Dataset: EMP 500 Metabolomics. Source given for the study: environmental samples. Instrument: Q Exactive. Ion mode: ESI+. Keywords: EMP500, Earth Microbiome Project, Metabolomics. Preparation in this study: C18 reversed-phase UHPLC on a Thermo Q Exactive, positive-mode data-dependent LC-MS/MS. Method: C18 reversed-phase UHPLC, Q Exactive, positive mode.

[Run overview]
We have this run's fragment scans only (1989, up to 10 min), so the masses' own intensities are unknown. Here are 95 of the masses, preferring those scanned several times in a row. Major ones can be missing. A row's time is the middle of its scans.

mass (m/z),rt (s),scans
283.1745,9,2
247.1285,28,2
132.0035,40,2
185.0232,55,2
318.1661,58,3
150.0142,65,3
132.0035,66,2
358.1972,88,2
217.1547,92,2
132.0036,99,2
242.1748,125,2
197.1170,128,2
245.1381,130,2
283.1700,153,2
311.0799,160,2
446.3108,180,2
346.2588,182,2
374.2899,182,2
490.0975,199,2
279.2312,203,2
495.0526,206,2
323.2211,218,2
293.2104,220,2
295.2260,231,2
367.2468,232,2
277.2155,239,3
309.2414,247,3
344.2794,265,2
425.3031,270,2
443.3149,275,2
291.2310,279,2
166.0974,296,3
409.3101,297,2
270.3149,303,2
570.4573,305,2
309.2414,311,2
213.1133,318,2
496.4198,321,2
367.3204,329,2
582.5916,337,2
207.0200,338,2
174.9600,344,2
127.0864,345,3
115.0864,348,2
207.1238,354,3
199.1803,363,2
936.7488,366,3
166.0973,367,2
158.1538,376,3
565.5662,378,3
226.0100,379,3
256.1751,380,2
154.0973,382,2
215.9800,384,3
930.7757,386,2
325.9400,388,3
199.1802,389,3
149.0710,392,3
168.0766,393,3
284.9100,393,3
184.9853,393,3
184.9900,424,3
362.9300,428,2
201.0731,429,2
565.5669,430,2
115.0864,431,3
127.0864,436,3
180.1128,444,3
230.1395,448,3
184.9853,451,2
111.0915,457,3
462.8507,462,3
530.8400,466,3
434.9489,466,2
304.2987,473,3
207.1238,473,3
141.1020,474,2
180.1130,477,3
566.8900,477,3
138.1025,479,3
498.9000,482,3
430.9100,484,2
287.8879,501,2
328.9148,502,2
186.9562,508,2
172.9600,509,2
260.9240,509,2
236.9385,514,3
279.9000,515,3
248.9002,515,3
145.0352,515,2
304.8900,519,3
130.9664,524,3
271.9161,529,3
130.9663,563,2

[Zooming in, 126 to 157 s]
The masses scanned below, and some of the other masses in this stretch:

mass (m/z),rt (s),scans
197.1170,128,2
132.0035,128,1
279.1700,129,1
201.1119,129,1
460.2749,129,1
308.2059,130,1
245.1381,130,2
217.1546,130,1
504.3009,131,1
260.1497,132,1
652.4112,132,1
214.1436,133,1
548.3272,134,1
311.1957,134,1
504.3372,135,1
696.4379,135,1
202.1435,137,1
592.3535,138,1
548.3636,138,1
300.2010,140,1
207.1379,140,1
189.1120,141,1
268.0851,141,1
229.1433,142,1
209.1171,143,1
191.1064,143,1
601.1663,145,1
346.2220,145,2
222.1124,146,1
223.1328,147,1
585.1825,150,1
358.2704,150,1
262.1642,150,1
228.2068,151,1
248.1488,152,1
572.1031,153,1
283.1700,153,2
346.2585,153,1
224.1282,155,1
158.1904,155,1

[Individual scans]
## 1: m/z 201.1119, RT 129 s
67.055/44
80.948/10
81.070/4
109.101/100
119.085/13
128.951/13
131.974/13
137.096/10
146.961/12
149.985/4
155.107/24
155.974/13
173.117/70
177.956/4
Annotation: Composition C10H17O4+; not identified further. Possibly formed in the source.
Peaks: 173.117 C9H17O3+ loss of CO; 155.107 C9H15O2+ loss of CH2O2; 137.096 C9H13O+ loss of CH2O2 + H2O; 119.085 C9H11+; 109.101 C8H13+ loss of C2H4O4; 81.070 C6H9+; 67.055 C5H7+

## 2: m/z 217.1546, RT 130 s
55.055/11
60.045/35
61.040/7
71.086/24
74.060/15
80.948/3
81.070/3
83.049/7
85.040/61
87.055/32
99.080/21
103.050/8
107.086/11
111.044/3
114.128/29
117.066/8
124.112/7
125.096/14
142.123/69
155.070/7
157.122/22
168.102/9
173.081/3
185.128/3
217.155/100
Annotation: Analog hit: prima-1 | O=C1C2CCN(CC2)C1(CO)CO | [M+NH4]+ | delta +14.0157 | +CH2. Formula C10H17NO3, [M+NH4]+. Likely change: one more CH2 (methylated form or homolog). The link is tentative.
Peaks: 217.155 C10H21N2O3+ precursor; 185.128 C9H17N2O2+ loss of CH4O; 168.102 C9H14NO2+; 157.122 C9H17O2+ loss of CH4N2O; 142.123 C8H16NO+ loss of C2H5NO2; 125.096 C8H13O+ loss of C2H8N2O2; 124.112 C8H14N+ loss of C2H7NO3; 114.128 C7H16N+; 107.086 C8H11+; 103.050 C3H7N2O2+; 99.080 C6H11O+; 87.055 C3H7N2O+; 85.040 C3H5N2O+; 83.049 C5H7O+; 81.070 C6H9+; 74.060 C3H8NO+; 71.086 C5H11+; 60.045 C2H6NO+; 55.055 C4H7+

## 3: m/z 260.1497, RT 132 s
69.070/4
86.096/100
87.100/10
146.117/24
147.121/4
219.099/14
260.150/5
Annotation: Likely formula C12H21NO5 ([M+H]+, ion C12H22NO5+). This scan alone may not settle the call.
Peaks: 260.150 C12H22NO5+ precursor; 146.117 C7H16NO2+; 86.096 C5H12N+; 69.070 C5H9+
Possible structures for C12H21NO5 [M+H]+ (probability): CC(NC(=O)CCCCCCCC(=O)O)C(=O)O (in silico) 16%; not listed 84%

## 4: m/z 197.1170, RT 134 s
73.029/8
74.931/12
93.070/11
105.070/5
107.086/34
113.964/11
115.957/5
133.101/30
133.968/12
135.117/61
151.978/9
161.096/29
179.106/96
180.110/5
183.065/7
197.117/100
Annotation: C11H16O3, seen as [M+H]+. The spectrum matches Loliolide, CC1(C)CC(O)CC2(C)OC(=O)C=C12 (MSI level 2).
Peaks: 197.117 C11H17O3+ precursor; 179.106 C11H15O2+ loss of H2O; 161.096 C11H13O+ loss of 2 H2O; 135.117 C10H15+ loss of CH2O3; 133.101 C10H13+ loss of CH2O2 + H2O; 107.086 C8H11+ loss of C3H6O3; 105.070 C8H9+ loss of C3H8O3; 93.070 C7H9+

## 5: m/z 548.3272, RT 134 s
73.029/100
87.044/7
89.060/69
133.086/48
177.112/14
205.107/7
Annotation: Likely formula C23H46O13 ([M+NH4]+, ion C23H50NO13+).
Peaks: 205.107 C9H17O5+; 177.112 C8H17O4+; 133.086 C6H13O3+; 89.060 C4H9O2+; 87.044 C4H7O2+; 73.029 C3H5O2+
Possible structures for C23H46O13 [M+NH4]+ (probability): O=COCCOCCOCCOCCOCCOCCOCCOCCOCCOCCOCCO (in silico) 20%; not listed 80%

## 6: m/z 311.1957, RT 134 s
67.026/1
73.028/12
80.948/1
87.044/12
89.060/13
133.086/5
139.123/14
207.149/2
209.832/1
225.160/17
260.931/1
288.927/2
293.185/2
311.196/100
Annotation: Ion formula probably C16H27N2O4+.
Peaks: 311.196 C16H27N2O4+ precursor; 293.185 C16H25N2O3+ loss of H2O; 225.160 C12H21N2O2+ loss of C4H6O2; 207.149 C12H19N2O+; 139.123 C8H15N2+; 87.044 C4H7O2+; 73.028 C3H5O2+

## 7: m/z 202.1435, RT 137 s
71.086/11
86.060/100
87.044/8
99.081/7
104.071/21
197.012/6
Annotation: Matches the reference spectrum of GABA-C6:0. Formula C10H19NO3, ion [M+H]+, structure CCCCCC(=O)NCCCC(=O)O.
Peaks: 104.071 C4H10NO2+ loss of C6H10O; 99.081 C6H11O+; 87.044 C4H7O2+; 86.060 C4H8NO+

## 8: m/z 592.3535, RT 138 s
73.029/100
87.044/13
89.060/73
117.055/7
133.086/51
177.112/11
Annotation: Likely formula C25H50O14 ([M+NH4]+, ion C25H54NO14+).
Peaks: 177.112 C8H17O4+; 133.086 C6H13O3+; 117.055 C5H9O3+; 89.060 C4H9O2+; 87.044 C4H7O2+; 73.029 C3H5O2+
Possible structures for C25H50O14 [M+NH4]+ (probability): O=COCCOCCOCCOCCOCCOCCOCCOCCOCCOCCOCCOCCO (in silico) 19%; COC(=O)COCCOCCOCCOCCOCCOCCOCCOCCOCCOCCOCCO 5%; O=C(O)CCOCCOCCOCCOCCOCCOCCOCCOCCOCCOCCOCCO 4%; not listed 72%

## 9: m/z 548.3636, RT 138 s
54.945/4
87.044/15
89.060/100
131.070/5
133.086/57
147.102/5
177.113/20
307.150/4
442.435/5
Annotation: Likely formula C24H50O12 ([M+NH4]+, ion C24H54NO12+).
Peaks: 177.113 C8H17O4+; 147.102 C7H15O3+; 133.086 C6H13O3+; 131.070 C6H11O3+; 89.060 C4H9O2+; 87.044 C4H7O2+
Possible structures for C24H50O12 [M+NH4]+ (probability): CCOCCOCCOCCOCCOCCOCCOCCOCCOCCOCCOCCO (in silico) 13%; not listed 87%

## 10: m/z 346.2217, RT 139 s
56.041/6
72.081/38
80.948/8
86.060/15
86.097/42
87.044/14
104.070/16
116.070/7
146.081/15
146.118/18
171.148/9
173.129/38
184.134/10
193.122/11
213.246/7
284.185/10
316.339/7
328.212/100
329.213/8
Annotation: Ion formula probably C17H32NO6+.
Peaks: 328.212 C17H30NO5+ loss of H2O; 284.185 C15H26NO4+ loss of C2H6O2; 146.118 C7H16NO2+; 146.081 C6H12NO3+; 116.070 C5H10NO2+; 104.070 C4H10NO2+; 87.044 C4H7O2+; 86.097 C5H12N+; 86.060 C4H8NO+; 72.081 C4H10N+

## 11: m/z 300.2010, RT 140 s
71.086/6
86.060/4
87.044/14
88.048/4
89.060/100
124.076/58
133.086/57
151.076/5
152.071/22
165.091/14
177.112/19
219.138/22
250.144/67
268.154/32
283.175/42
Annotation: Ion formula probably C12H30NO7+.
Peaks: 283.175 C12H27O7+ loss of NH3; 165.091 C10H13O2+; 152.071 C8H10NO2+; 151.076 C9H11O2+; 133.086 C6H13O3+; 89.060 C4H9O2+; 87.044 C4H7O2+; 71.086 C5H11+

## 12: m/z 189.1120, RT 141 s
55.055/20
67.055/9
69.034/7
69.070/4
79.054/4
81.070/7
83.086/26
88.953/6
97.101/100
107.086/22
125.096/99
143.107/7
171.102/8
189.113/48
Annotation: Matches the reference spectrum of Azelaic acid. Formula C9H16O4, ion [M+H]+, structure O=C(O)CCCCCCCC(=O)O. Lipid shorthand: FA 9:1;O2.
Peaks: 189.113 C9H17O4+ precursor; 171.102 C9H15O3+ loss of H2O; 143.107 C8H15O2+ loss of CH2O2; 125.096 C8H13O+ loss of CH2O2 + H2O; 107.086 C8H11+; 97.101 C7H13+ loss of C2H4O4; 83.086 C6H11+; 81.070 C6H9+; 79.054 C6H7+; 69.070 C5H9+; 69.034 C4H5O+; 67.055 C5H7+; 55.055 C4H7+

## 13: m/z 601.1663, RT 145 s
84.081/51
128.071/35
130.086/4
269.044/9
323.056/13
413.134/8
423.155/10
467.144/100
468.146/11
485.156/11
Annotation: Ranked ion formulas (unconfirmed): C28H29N2O13+ 0.15. Fragments with one fitting formula: 84.081 C5H10N+.

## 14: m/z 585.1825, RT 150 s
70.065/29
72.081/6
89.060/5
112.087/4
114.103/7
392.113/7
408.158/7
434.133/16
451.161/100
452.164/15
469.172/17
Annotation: Fragments with one fitting formula: 89.060 C4H9O2+, 72.081 C4H10N+, 70.065 C4H8N+.

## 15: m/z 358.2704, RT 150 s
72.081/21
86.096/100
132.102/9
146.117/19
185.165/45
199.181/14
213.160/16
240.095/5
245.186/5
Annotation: Likely formula C18H35N3O4 ([M+H]+, ion C18H36N3O4+).
Peaks: 245.186 C12H25N2O3+; 213.160 C11H21N2O2+; 199.181 C11H23N2O+; 185.165 C10H21N2O+; 146.117 C7H16NO2+; 132.102 C6H14NO2+; 86.096 C5H12N+; 72.081 C4H10N+

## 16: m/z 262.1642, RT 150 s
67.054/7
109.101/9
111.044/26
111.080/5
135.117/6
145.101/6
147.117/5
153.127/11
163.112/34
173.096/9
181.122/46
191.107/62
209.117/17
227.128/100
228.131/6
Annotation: Likely formula C12H20O5 ([M+NH4]+, ion C12H24NO5+).
Peaks: 227.128 C12H19O4+ loss of H2O + NH3; 209.117 C12H17O3+ loss of 2 H2O + NH3; 191.107 C12H15O2+; 181.122 C11H17O2+; 173.096 C12H13O+; 163.112 C11H15O+; 153.127 C10H17O+; 147.117 C11H15+; 145.101 C11H13+; 135.117 C10H15+; 111.080 C7H11O+; 111.044 C6H7O2+; 109.101 C8H13+; 67.054 C5H7+

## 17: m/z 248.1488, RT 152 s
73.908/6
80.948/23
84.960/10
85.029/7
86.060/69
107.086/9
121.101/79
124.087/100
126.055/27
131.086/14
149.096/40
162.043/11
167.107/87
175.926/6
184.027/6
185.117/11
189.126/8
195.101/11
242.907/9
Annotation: Composition C11H22NO5+; not identified further.
Peaks: 195.101 C11H15O3+ loss of 2 H2O + NH3; 185.117 C10H17O3+ loss of CH5NO2; 167.107 C10H15O2+; 149.096 C10H13O+; 131.086 C10H11+; 121.101 C9H13+; 107.086 C8H11+; 85.029 C4H5O2+

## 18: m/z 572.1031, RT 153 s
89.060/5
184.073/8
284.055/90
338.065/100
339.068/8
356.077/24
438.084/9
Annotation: Ranked ion formulas (unconfirmed): C26H22NO14+ 0.82. Top candidate: [M+NH4]+ of C26H18O14. Assuming C26H22NO14+: fragments: 438.084 C22H16NO9+, 356.077 C18H14NO7+, 338.065 C18H12NO6+, 284.055 C15H10NO5+, 89.060 C4H9O2+.

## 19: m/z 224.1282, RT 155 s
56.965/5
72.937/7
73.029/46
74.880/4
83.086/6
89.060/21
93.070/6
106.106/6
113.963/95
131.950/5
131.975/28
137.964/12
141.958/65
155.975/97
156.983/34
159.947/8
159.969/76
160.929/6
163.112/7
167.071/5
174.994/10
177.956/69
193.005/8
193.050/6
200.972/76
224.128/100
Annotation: Composition C12H18NO3+; not identified further. This scan alone may not settle the call. Some main peaks are unassigned, so the spectrum may be mixed.

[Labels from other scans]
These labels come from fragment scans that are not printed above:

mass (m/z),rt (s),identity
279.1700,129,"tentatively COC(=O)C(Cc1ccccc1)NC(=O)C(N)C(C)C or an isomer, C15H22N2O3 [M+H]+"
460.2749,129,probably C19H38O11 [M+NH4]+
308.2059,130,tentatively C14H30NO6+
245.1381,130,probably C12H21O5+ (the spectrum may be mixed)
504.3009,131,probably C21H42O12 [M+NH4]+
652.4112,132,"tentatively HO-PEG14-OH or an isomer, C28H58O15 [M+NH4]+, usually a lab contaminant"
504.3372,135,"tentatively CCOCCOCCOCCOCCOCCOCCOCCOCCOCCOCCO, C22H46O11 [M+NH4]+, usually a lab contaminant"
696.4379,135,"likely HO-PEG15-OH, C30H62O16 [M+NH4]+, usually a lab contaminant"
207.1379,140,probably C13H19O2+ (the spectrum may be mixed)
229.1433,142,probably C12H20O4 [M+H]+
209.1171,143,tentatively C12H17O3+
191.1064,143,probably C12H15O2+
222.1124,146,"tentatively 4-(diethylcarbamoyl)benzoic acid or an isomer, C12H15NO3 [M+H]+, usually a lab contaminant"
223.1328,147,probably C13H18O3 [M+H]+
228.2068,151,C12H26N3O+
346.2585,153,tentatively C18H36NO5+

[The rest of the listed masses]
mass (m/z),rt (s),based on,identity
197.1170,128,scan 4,"putatively Loliolide, C11H16O3 [M+H]+"
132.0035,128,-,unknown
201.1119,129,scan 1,C10H17O4+
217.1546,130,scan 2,probably C10H17NO3 [M+NH4]+
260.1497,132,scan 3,probably C12H21NO5 [M+H]+
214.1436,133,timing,probably [M+NH4]+ of the molecule that gives 197.1170 (putatively Loliolide)
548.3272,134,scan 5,probably C23H46O13 [M+NH4]+
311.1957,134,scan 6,tentatively C16H27N2O4+
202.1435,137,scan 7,"putatively GABA-C6:0, C10H19NO3 [M+H]+"
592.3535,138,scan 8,probably C25H50O14 [M+NH4]+
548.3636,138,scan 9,probably C24H50O12 [M+NH4]+
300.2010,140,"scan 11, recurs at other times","tentatively C12H30NO7+ (perhaps background, or a peak's tail)"
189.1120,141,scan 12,"putatively Azelaic acid, C9H16O4 [M+H]+"
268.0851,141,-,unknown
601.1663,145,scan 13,unknown
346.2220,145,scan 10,tentatively C17H32NO6+
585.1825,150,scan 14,unknown
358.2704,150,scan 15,probably C18H35N3O4 [M+H]+
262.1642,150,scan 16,probably C12H20O5 [M+NH4]+
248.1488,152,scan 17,C11H22NO5+
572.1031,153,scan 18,unknown
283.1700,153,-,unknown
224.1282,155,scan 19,probably C12H18NO3+ (the spectrum may be mixed)
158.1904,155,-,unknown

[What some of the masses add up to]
- At 128 s, 2 masses probably come from one molecule, putatively Loliolide (C11H16O3): 197.1170 [M+H]+ and 214.1436 [M+NH4]+.